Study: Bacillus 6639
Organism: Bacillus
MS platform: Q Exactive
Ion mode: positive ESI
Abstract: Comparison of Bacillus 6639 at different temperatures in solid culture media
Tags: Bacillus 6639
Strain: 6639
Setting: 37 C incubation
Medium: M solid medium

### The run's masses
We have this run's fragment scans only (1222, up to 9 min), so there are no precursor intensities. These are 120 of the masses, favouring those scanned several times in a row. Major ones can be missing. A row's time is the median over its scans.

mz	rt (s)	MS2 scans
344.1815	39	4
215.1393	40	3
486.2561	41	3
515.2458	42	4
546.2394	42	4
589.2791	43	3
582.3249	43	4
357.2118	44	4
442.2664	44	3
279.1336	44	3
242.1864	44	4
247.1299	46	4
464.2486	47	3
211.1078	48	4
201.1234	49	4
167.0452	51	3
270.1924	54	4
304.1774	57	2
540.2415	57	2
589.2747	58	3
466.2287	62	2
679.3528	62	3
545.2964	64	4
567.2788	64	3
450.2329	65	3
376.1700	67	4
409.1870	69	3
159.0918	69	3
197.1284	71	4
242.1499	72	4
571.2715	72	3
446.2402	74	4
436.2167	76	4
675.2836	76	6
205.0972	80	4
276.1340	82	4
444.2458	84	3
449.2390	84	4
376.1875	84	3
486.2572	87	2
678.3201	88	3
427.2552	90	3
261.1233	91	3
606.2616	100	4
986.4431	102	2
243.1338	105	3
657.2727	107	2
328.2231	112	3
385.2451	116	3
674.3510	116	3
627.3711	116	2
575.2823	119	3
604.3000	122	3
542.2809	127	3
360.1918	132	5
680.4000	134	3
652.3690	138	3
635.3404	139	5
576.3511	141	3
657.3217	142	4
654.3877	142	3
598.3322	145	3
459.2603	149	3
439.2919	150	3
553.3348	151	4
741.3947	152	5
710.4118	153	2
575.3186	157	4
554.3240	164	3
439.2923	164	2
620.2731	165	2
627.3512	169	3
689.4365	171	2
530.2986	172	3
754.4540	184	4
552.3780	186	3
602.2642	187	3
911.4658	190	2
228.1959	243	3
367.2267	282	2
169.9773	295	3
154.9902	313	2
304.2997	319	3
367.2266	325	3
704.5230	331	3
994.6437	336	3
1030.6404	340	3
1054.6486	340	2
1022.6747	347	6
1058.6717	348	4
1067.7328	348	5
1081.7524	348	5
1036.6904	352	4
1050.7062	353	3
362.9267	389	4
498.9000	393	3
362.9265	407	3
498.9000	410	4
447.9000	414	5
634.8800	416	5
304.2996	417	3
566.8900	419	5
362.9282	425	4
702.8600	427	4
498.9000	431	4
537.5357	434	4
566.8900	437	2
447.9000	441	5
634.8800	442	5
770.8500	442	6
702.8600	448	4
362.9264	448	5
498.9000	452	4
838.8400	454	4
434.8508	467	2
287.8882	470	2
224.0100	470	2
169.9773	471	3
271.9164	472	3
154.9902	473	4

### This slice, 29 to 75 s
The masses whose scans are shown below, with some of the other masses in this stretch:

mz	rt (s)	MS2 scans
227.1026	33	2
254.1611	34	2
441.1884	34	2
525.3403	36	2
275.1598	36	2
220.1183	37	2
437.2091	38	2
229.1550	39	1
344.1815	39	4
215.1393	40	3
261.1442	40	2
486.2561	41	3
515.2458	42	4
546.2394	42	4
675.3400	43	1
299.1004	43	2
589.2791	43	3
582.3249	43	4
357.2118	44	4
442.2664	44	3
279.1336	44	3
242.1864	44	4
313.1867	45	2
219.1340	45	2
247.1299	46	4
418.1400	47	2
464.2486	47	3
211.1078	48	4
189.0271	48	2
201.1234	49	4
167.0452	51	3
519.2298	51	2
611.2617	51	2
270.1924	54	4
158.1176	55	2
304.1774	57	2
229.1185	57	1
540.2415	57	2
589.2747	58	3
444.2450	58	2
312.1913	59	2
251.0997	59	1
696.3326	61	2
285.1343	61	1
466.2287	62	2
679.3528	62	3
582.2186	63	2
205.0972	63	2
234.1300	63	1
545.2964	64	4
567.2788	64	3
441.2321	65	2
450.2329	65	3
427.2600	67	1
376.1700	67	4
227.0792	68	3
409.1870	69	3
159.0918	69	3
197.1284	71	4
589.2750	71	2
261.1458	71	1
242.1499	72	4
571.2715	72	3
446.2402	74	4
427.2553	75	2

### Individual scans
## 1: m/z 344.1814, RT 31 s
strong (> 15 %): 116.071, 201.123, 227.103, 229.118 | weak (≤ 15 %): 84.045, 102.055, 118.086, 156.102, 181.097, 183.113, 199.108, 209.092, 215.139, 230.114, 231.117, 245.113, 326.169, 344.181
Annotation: [M+H]+ of C15H25N3O6; a weak lead is Val-Glu-Pro, CC(C)C(N)C(=O)NC(CCC(=O)O)C(=O)N1CCCC1C(=O)O or something close to it. Class: Carboxylic acids and derivatives.
Peaks:
  84.045: C4H6NO+
  102.055: C4H8NO2+
  116.071: C5H10NO2+
  118.086: C5H12NO2+
  181.097: C9H13N2O2+ (C6H13NO4 lost)
  183.113: C9H15N2O2+ (C6H11NO4 lost)
  199.108: C9H15N2O3+ (C6H11NO3 lost)
  201.123: C9H17N2O3+ (C6H9NO3 lost)
  209.092: C10H13N2O3+ (C5H13NO3 lost)
  227.103: C10H15N2O4+ (C5H11NO2 lost)
  229.118: C10H17N2O4+ (C5H9NO2 lost)
  344.181: C15H26N3O6+ precursor

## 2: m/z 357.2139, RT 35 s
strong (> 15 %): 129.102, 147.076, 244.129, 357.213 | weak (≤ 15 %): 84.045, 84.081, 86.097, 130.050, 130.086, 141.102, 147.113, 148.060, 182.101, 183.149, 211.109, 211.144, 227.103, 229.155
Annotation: [M+H]+ of C16H28N4O5; a weak lead is Ile-Pro-Gln, CCC(C)C(N)C(=O)N1CCCC1C(=O)NC(CCC(N)=O)C(=O)O or something close to it.
Structure candidates for C16H28N4O5 [M+H]+, most likely first:
  Ile-Pro-Gln, CCC(C)C(N)C(=O)N1CCCC1C(=O)NC(CCC(N)=O)C(=O)O: 12%
  Leu-Pro-Gln, CC(C)CC(N)C(=O)N1CCCC1C(=O)NC(CCC(N)=O)C(=O)O: 12%
  none of these: 76%
Peaks:
  84.045: C4H6NO+
  84.081: C5H10N+
  86.097: C5H12N+
  129.102: C6H13N2O+
  130.050: C5H8NO3+
  130.086: C6H12NO2+
  141.102: C7H13N2O+
  147.076: C5H11N2O3+
  183.149: C10H19N2O+ (C6H10N2O4 lost)
  211.109: C10H15N2O3+ (C6H14N2O2 lost)
  211.144: C11H19N2O2+ (C5H10N2O3 lost)
  227.103: C10H15N2O4+ (C6H14N2O lost)
  244.129: C10H18N3O4+ (C6H11NO lost)
  357.213: C16H29N4O5+ precursor

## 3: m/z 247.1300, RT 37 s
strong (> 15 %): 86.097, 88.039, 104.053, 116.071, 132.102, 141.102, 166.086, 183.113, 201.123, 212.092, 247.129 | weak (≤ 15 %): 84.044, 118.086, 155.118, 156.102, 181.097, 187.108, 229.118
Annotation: [M+H]+ of C10H18N2O5; a weak lead is aspartylleucine, CC(C)CC(NC(=O)C(N)CC(=O)O)C(=O)O or something close to it. Class: Carboxylic acids and derivatives.
Peaks:
  84.044: C4H6NO+ (C6H13NO4 lost)
  86.097: C5H12N+ (C5H7NO5 lost)
  88.039: C3H6NO2+ (C7H13NO3 lost)
  116.071: C5H10NO2+ (C5H9NO3 lost)
  118.086: C5H12NO2+ (C5H7NO3 lost)
  132.102: C6H14NO2+ (C4H5NO3 lost)
  141.102: C7H13N2O+ (C3H6O4 lost)
  155.118: C8H15N2O+ (C2H4O4 lost)
  156.102: C8H14NO2+ (C2H5NO3 lost)
  166.086: C9H12NO2+
  181.097: C9H13N2O2+
  183.113: C9H15N2O2+ (CH2O2 + H2O lost)
  187.108: C8H15N2O3+ (C2H4O2 lost)
  201.123: C9H17N2O3+ (CH2O2 lost)
  212.092: C10H14NO4+ (H2O + NH3 lost)
  229.118: C10H17N2O4+ (H2O lost)
  247.129: C10H19N2O5+ precursor

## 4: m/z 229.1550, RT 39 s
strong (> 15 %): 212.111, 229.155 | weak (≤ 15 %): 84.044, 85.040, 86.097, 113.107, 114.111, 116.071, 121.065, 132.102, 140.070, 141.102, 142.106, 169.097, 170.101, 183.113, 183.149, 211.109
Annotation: Composition C11H21N2O3+; not identified further. May be an in-source fragment.

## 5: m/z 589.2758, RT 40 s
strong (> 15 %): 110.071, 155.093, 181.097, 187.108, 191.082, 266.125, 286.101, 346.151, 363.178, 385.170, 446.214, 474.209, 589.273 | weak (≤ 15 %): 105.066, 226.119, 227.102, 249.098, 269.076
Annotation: Low-mass fragments fit 155.093 C6H11N4O+, 110.071 C5H8N3+, 105.066 C3H9N2O2+. Possible markers: 110.071 (histidine immonium).

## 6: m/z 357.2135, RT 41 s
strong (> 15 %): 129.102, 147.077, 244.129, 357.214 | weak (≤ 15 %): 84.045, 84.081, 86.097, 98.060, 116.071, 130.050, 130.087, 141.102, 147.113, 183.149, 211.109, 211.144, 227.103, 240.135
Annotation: [M+H]+ of C16H28N4O5; a weak lead is Ile-Pro-Gln, CCC(C)C(N)C(=O)N1CCCC1C(=O)NC(CCC(N)=O)C(=O)O or something close to it.
Structure candidates for C16H28N4O5 [M+H]+, most likely first:
  Ile-Pro-Gln, CCC(C)C(N)C(=O)N1CCCC1C(=O)NC(CCC(N)=O)C(=O)O: 12%
  Leu-Pro-Gln, CC(C)CC(N)C(=O)N1CCCC1C(=O)NC(CCC(N)=O)C(=O)O: 12%
  none of these: 76%
Peaks:
  84.045: C4H6NO+
  84.081: C5H10N+
  86.097: C5H12N+
  129.102: C6H13N2O+
  130.050: C5H8NO3+
  147.077: C5H11N2O3+
  183.149: C10H19N2O+ (C6H10N2O4 lost)
  211.144: C11H19N2O2+ (C5H10N2O3 lost)
  227.103: C10H15N2O4+ (C6H14N2O lost)
  240.135: C11H18N3O3+ (C5H11NO2 lost)
  244.129: C10H18N3O4+ (C6H11NO lost)
  357.214: C16H29N4O5+ precursor

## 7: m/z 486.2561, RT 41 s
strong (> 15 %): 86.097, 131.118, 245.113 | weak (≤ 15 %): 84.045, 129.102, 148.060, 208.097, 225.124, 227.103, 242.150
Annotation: Best ion formula, uncertain: C21H36N5O8+.
Peaks:
  86.097: C5H12N+
  131.118: C6H15N2O+
  208.097: C11H14NO3+
  225.124: C11H17N2O3+
  242.150: C11H20N3O3+
  245.113: C10H17N2O5+

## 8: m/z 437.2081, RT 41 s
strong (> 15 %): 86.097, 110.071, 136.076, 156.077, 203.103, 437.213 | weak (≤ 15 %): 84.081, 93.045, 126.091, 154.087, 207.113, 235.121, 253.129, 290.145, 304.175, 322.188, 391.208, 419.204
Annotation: Low-mass fragments fit 156.077 C6H10N3O2+, 136.076 C8H10NO+, 110.071 C5H8N3+, 86.097 C5H12N+. Possible markers: 136.076 (tyrosine immonium), 110.071 (histidine immonium), 86.097 (leucine or isoleucine immonium).

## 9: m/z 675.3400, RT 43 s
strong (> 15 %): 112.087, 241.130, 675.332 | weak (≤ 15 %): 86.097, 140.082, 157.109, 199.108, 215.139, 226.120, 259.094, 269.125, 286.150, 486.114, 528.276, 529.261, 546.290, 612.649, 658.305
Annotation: Low-mass fragments fit 157.109 C6H13N4O+, 140.082 C6H10N3O+, 112.087 C5H10N3+, 86.097 C5H12N+. Ranked ion formulas (unconfirmed): C25H51N6O15+ 0.09.

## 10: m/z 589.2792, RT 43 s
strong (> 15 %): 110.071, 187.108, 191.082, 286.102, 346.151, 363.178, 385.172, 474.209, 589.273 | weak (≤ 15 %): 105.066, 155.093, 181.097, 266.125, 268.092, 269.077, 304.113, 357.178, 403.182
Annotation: Low-mass fragments fit 155.093 C6H11N4O+, 110.071 C5H8N3+, 105.066 C3H9N2O2+. Possible markers: 110.071 (histidine immonium).

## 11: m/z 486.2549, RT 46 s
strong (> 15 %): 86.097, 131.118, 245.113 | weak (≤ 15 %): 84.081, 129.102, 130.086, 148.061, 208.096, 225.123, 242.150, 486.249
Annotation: Best ion formula, uncertain: C21H36N5O8+.
Peaks:
  86.097: C5H12N+
  131.118: C6H15N2O+
  208.096: C11H14NO3+
  225.123: C11H17N2O3+
  242.150: C11H20N3O3+
  245.113: C10H17N2O5+

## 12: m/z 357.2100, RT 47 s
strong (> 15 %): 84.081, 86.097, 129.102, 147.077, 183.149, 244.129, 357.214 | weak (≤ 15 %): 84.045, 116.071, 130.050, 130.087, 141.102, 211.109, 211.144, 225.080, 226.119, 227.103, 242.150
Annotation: Low-mass fragments fit 147.077 C5H11N2O3+, 130.087 C6H12NO2+, 130.050 C5H8NO3+, 129.102 C6H13N2O+, 116.071 C5H10NO2+, 86.097 C5H12N+, 84.081 C5H10N+, 84.045 C4H6NO+. Possible markers: 86.097 (leucine or isoleucine immonium), 84.081 (lysine or pipecolate immonium). Ranked ion formulas (unconfirmed): C14H30N4NaO5+ 0.09.

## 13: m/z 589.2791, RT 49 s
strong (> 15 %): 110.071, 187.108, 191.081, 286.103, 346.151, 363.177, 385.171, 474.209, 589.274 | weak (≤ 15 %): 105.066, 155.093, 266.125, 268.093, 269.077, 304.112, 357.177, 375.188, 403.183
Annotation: Low-mass fragments fit 155.093 C6H11N4O+, 110.071 C5H8N3+, 105.066 C3H9N2O2+. Possible markers: 110.071 (histidine immonium).

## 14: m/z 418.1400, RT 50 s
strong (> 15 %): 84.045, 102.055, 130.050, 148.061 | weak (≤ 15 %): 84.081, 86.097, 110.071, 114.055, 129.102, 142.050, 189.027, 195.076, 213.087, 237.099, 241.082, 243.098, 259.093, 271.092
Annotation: Ranked ion formulas (unconfirmed): C23H20N3O5+ 0.64. Top candidate: [M+H]+ of C23H19N3O5. Under C23H20N3O5+: assigned ions: 241.082 C10H13N2O5+, 148.061 C5H10NO4+, 130.050 C5H8NO3+, 114.055 C5H8NO2+, 110.071 C5H8N3+, 102.055 C4H8NO2+, 84.045 C4H6NO+.

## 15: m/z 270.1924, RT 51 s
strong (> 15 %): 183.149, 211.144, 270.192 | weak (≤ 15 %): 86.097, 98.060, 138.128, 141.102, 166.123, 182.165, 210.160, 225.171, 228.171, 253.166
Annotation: [M+H]+ of C12H23N5O2; a weak lead is cyclo(L-Leu-Arg), CC(C)CC1NC(=O)C(CCCNC(=N)N)NC1=O or something close to it. Class: Carboxylic acids and derivatives.
Structure candidates for C12H23N5O2 [M+H]+, most likely first:
  cyclo(L-Leu-Arg), CC(C)CC1NC(=O)C(CCCNC(=N)N)NC1=O: 36%
  CCC(C)C1NC(=O)C(CCCNC(=N)N)NC1=O (in silico): 8%
  none of these: 56%
Peaks:
  98.060: C5H8NO+ (C7H16N4O lost)
  183.149: C10H19N2O+ (C2H5N3O lost)
  210.160: C11H20N3O+ (CH4N2O lost)
  211.144: C11H19N2O2+ (CH5N3 lost)
  253.166: C12H21N4O2+ (NH3 lost)
  270.192: C12H24N5O2+ precursor

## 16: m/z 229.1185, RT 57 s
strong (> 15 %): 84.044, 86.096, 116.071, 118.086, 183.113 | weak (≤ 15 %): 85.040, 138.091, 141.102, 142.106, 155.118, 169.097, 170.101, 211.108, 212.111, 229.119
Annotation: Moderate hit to Pyroglutamylvaline, C1(C(=O)NC(C(=O)O)C(C)C)CCC(=O)N1; C10H16N2O4 as [M+H]+. The formula is firmer than the structure. Class: Organic acids and derivatives / Carboxylic acids and derivatives.
Peaks:
  84.044: C4H6NO+ (C6H11NO3 lost)
  86.096: C5H12N+ (C5H5NO4 lost)
  116.071: C5H10NO2+ (C5H7NO2 lost)
  118.086: C5H12NO2+ (C5H5NO2 lost)
  138.091: C8H12NO+ (C2H5NO3 lost)
  155.118: C8H15N2O+ (C2H2O3 lost)
  183.113: C9H15N2O2+ (CH2O2 lost)
  211.108: C10H15N2O3+ (H2O lost)
  229.119: C10H17N2O4+ precursor

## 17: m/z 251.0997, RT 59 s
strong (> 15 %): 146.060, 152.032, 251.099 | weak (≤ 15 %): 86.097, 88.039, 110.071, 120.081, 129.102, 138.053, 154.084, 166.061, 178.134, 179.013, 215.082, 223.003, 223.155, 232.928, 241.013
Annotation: Appears at about the same time as scan 16, and the two masses fit one molecule, C10H16N2O4, as [M+H]+ there and [M+Na]+ here. That would make the ion C10H16N2NaO4+.
Peaks:
  86.097: C5H12N+ (C5H4NNaO4 lost)
  88.039: C3H6NO2+ (C7H10NNaO2 lost)
  120.081: C8H10N+ (C2H6NNaO4 lost)
  129.102: C6H13N2O+ (C4H3NaO3 lost)
  138.053: C5H9NNaO2+ (C5H7NO2 lost)
  146.060: C9H8NO+
  152.032: C5H7NNaO3+ (C5H9NO lost)
  154.084: C6H13NNaO2+ (C4H3NO2 lost)
  251.099: C10H16N2NaO4+ precursor

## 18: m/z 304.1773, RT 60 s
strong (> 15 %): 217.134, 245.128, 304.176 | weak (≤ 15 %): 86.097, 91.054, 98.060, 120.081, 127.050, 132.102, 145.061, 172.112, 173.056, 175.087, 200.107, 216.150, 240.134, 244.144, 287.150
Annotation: [M+H]+ of C15H21N5O2; probably N=C(N)NCCCC1NC(=O)C(Cc2ccccc2)NC1=O or a near isomer. Class: Carboxylic acids and derivatives.
Peaks:
  86.097: C5H12N+
  98.060: C5H8NO+
  120.081: C8H10N+ (C7H12N4O2 lost)
  132.102: C6H14NO2+ (C9H8N4 lost)
  200.107: C13H14NO+ (C2H8N4O lost)
  217.134: C13H17N2O+ (C2H5N3O lost)
  244.144: C14H18N3O+ (CH4N2O lost)
  245.128: C14H17N2O2+ (CH5N3 lost)
  287.150: C15H19N4O2+ (NH3 lost)
  304.176: C15H22N5O2+ precursor

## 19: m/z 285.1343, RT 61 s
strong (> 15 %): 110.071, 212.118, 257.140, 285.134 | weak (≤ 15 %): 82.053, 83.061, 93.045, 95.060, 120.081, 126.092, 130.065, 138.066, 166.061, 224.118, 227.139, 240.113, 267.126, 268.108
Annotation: [M+H]+ of C15H16N4O2; probably CYCLO(-HIS-PHE), O=C1NC(Cc2cnc[nH]2)C(=O)NC1Cc1ccccc1 or a near isomer. Class: Carboxylic acids and derivatives.
Peaks:
  83.061: C4H7N2+
  110.071: C5H8N3+ (C10H9NO2 lost)
  120.081: C8H10N+ (C7H7N3O2 lost)
  166.061: C7H8N3O2+ (C8H9N lost)
  212.118: C13H14N3+ (C2H3NO2 lost)
  240.113: C14H14N3O+ (CH3NO lost)
  257.140: C14H17N4O+ (CO lost)
  268.108: C15H14N3O2+ (NH3 lost)
  285.134: C15H17N4O2+ precursor

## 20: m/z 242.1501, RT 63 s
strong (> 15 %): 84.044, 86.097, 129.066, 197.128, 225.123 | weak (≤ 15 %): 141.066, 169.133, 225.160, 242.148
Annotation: [M+H]+ of C11H19N3O3; a weak lead is CC(C)CC1NC(=O)C(CCC(N)=O)NC1=O or something close to it. Class: Carboxylic acids and derivatives.
Peaks:
  84.044: C4H6NO+ (C7H14N2O2 lost)
  86.097: C5H12N+ (C6H8N2O3 lost)
  129.066: C5H9N2O2+ (C6H11NO lost)
  169.133: C9H17N2O+ (C2H3NO2 lost)
  197.128: C10H17N2O2+ (CH3NO lost)
  225.123: C11H17N2O3+ (NH3 lost)
  242.148: C11H20N3O3+ precursor

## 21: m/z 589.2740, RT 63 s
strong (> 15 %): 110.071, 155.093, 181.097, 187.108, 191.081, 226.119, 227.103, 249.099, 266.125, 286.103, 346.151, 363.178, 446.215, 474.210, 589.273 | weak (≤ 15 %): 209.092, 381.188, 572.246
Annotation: Likely formula C26H36N8O8 ([M+H]+, ion C26H37N8O8+).
Structure candidates for C26H36N8O8 [M+H]+, most likely first:
  NC(=O)CCC(NC(=O)C(Cc1cnc[nH]1)NC(=O)C1CCCN1C(=O)C1CCC(=O)N1)C(=O)N1CCCC1C(=O)O (in silico): 14%
  none of these: 86%
Peaks:
  110.071: C5H8N3+
  155.093: C6H11N4O+
  181.097: C9H13N2O2+
  187.108: C8H15N2O3+
  191.081: C10H11N2O2+
  209.092: C10H13N2O3+
  226.119: C10H16N3O3+
  227.103: C10H15N2O4+
  249.099: C11H13N4O3+
  266.125: C11H16N5O3+
  286.103: C11H16N3O6+
  346.151: C16H20N5O4+
  363.178: C16H23N6O4+
  381.188: C16H25N6O5+
  446.215: C20H28N7O5+ (C6H9NO3 lost)
  474.210: C21H28N7O6+ (C5H9NO2 lost)
  572.246: C26H34N7O8+ (NH3 lost)
  589.273: C26H37N8O8+ precursor

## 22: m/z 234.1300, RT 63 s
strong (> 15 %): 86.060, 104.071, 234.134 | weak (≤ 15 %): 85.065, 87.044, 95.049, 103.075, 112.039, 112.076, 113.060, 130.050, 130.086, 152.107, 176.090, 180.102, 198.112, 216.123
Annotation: Unknown.

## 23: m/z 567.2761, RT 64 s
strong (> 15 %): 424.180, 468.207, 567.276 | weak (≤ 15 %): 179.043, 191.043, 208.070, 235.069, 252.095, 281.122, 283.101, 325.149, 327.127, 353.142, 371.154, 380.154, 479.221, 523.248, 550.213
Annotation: Likely formula C23H40N6O9 ([M+Na]+, ion C23H40N6NaO9+).
Structure candidates for C23H40N6O9 [M+Na]+, most likely first:
  CC(C)C(NC(=O)C1CCCN1C(=O)C(NC(=O)C(CCC(N)=O)NC(=O)C(N)C(C)O)C(C)O)C(=O)O (in silico): 18%
  none of these: 82%
Peaks:
  179.043: C6H8N2NaO3+
  191.043: C7H8N2NaO3+
  208.070: C7H11N3NaO3+
  235.069: C9H12N2NaO4+
  252.095: C9H15N3NaO4+
  281.122: C10H18N4NaO4+
  283.101: C9H16N4NaO5+
  353.142: C10H21N6O8+
  371.154: C13H24N4NaO7+ (C10H16N2O2 lost)
  380.154: C14H23N5NaO6+ (C9H17NO3 lost)
  424.180: C16H27N5NaO7+ (C7H13NO2 lost)
  468.207: C18H31N5NaO8+ (C5H9NO lost)
  479.221: C19H32N6NaO7+ (C4H8O2 lost)
  523.248: C21H36N6NaO8+ (C2H4O lost)
  567.276: C23H40N6NaO9+ precursor

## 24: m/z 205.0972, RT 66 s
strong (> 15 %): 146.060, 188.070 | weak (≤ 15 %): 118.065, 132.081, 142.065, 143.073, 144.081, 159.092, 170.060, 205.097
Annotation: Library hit: Tryptophan; C11H12N2O2; [M+H]+; NC(Cc1c[nH]c2ccccc12)C(=O)O. Could also be O=C(O)CNCc1c[nH]c2ccccc12. Belongs to Organoheterocyclic compounds > Indoles and derivatives.
Peaks:
  118.065: C8H8N+ (C3H5NO2 lost)
  132.081: C9H10N+ (C2H3NO2 lost)
  142.065: C10H8N+ (CH5NO2 lost)
  144.081: C10H10N+ (CH3NO2 lost)
  146.060: C9H8NO+ (C2H5NO lost)
  159.092: C10H11N2+ (CH2O2 lost)
  170.060: C11H8NO+ (H2O + NH3 lost)
  188.070: C11H10NO2+ (NH3 lost)
  205.097: C11H13N2O2+ precursor

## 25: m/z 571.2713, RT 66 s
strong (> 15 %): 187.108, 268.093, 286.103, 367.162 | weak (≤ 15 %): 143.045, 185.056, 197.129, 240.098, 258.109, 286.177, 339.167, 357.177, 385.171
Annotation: Likely formula C24H38N6O10 ([M+H]+, ion C24H39N6O10+).
Peaks:
  185.056: C7H9N2O4+
  187.108: C8H15N2O3+
  240.098: C10H14N3O4+
  268.093: C11H14N3O5+
  286.103: C11H16N3O6+
  339.167: C15H23N4O5+
  367.162: C16H23N4O6+

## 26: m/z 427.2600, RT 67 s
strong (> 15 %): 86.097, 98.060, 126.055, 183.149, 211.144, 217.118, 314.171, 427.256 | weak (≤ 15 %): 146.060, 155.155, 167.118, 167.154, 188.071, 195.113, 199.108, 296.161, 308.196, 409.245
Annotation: Low-mass fragments fit 126.055 C6H8NO2+, 98.060 C5H8NO+, 86.097 C5H12N+. Possible markers: 86.097 (leucine or isoleucine immonium).

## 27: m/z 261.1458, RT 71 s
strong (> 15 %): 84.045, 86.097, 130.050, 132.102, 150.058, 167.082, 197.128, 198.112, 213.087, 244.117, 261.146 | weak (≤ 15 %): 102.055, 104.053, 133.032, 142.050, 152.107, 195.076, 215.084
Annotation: Composition C12H17N6O+; not identified further. May be an in-source fragment.

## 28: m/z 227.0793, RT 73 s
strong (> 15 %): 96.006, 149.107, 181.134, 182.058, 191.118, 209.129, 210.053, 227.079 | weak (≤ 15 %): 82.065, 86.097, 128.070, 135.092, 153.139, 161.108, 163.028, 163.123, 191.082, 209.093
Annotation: Appears at about the same time as scan 24, and together they fit one molecule, C11H12N2O2, as [M+H]+ there and [M+Na]+ here. So this ion is probably C11H12N2NaO2+.

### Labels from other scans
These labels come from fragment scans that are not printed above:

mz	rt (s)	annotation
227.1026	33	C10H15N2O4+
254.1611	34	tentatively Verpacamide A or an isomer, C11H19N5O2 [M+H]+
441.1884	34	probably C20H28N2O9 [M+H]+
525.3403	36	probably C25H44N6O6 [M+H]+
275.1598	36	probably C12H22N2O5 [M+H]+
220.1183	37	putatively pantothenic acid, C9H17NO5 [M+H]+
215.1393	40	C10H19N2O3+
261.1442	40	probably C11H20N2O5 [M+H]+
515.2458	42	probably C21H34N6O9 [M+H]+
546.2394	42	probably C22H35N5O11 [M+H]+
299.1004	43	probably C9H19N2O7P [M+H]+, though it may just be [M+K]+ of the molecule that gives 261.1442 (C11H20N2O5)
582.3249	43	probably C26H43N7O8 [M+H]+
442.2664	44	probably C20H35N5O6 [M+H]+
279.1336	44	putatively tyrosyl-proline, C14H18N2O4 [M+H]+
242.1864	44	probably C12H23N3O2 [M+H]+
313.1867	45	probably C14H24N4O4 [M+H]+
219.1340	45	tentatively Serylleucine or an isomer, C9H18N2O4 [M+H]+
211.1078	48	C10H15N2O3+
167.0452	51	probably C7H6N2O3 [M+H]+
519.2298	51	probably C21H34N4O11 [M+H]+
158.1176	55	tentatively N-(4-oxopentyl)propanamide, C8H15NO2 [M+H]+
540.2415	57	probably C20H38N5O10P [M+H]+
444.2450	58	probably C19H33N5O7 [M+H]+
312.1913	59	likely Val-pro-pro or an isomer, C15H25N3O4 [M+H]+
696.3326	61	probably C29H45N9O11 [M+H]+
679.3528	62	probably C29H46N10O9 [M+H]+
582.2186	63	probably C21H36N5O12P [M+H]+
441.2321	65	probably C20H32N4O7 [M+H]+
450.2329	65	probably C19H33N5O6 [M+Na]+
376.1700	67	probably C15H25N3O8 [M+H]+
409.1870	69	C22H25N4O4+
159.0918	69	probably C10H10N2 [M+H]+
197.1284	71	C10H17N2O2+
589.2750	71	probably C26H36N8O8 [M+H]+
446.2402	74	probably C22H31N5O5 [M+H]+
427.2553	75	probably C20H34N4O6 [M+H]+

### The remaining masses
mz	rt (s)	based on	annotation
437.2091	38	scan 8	unassigned
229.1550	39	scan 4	probably C11H21N2O3+
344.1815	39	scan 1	tentatively Val-Glu-Pro or an isomer, C15H25N3O6 [M+H]+
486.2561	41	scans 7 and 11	tentatively C21H36N5O8+
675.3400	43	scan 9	unassigned
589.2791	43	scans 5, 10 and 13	unassigned
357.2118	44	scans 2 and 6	tentatively Ile-Pro-Gln or an isomer, C16H28N4O5 [M+H]+
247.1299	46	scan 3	tentatively aspartylleucine or an isomer, C10H18N2O5 [M+H]+
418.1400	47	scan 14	unassigned
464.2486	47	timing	probably [M+Na]+ of the molecule that gives 442.2664 (C20H35N5O6)
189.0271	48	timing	probably [M+Na]+ of the molecule that gives 167.0452 (C7H6N2O3)
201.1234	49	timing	probably [M+H-H2O]+ of the molecule that gives 219.1340 (tentatively Serylleucine or an isomer)
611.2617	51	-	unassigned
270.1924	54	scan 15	tentatively cyclo(L-Leu-Arg) or an isomer, C12H23N5O2 [M+H]+
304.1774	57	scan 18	likely N=C(N)NCCCC1NC(=O)C(Cc2ccccc2)NC1=O or an isomer, C15H21N5O2 [M+H]+
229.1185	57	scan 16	tentatively Pyroglutamylvaline or an isomer, C10H16N2O4 [M+H]+
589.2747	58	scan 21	probably C26H36N8O8 [M+H]+
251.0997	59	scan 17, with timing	probably [M+Na]+ of the molecule that gives 229.1185 (tentatively Pyroglutamylvaline or an isomer)
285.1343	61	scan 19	likely CYCLO(-HIS-PHE) or an isomer, C15H16N4O2 [M+H]+
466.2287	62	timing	probably [M+Na]+ of the molecule that gives 444.2450 (C19H33N5O7)
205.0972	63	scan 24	putatively Tryptophan or an isomer, C11H12N2O2 [M+H]+
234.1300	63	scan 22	unassigned
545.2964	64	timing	probably [M+H]+ of the molecule that gives 567.2788 (C23H40N6O9)
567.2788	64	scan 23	probably C23H40N6O9 [M+Na]+
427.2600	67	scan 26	unassigned
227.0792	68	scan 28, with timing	probably [M+Na]+ of the molecule that gives 205.0972 (putatively Tryptophan or an isomer)
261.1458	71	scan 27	probably C12H17N6O+
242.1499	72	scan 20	tentatively CC(C)CC1NC(=O)C(CCC(N)=O)NC1=O or an isomer, C11H19N3O3 [M+H]+
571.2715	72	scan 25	probably C24H38N6O10 [M+H]+

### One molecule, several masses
- At 44 s, 2 masses probably come from one molecule, C20H35N5O6: 442.2664 [M+H]+ and 464.2486 [M+Na]+.
- At 45 s, 2 masses probably come from one molecule, tentatively Serylleucine or an isomer (C9H18N2O4): 219.1340 [M+H]+ and 201.1234 [M+H-H2O]+.
- At 51 s, 2 masses probably come from one molecule, C7H6N2O3: 167.0452 [M+H]+ and 189.0271 [M+Na]+.
- At 57 s, 2 masses probably come from one molecule, tentatively Pyroglutamylvaline or an isomer (C10H16N2O4): 229.1185 [M+H]+ and 251.0997 [M+Na]+.
- At 58 s, 2 masses probably come from one molecule, C19H33N5O7: 444.2450 [M+H]+ and 466.2287 [M+Na]+.
- At 63 s, 2 masses probably come from one molecule, putatively Tryptophan or an isomer (C11H12N2O2): 205.0972 [M+H]+ and 227.0792 [M+Na]+.
- At 64 s, 2 masses probably come from one molecule, C23H40N6O9: 567.2788 [M+Na]+ and 545.2964 [M+H]+.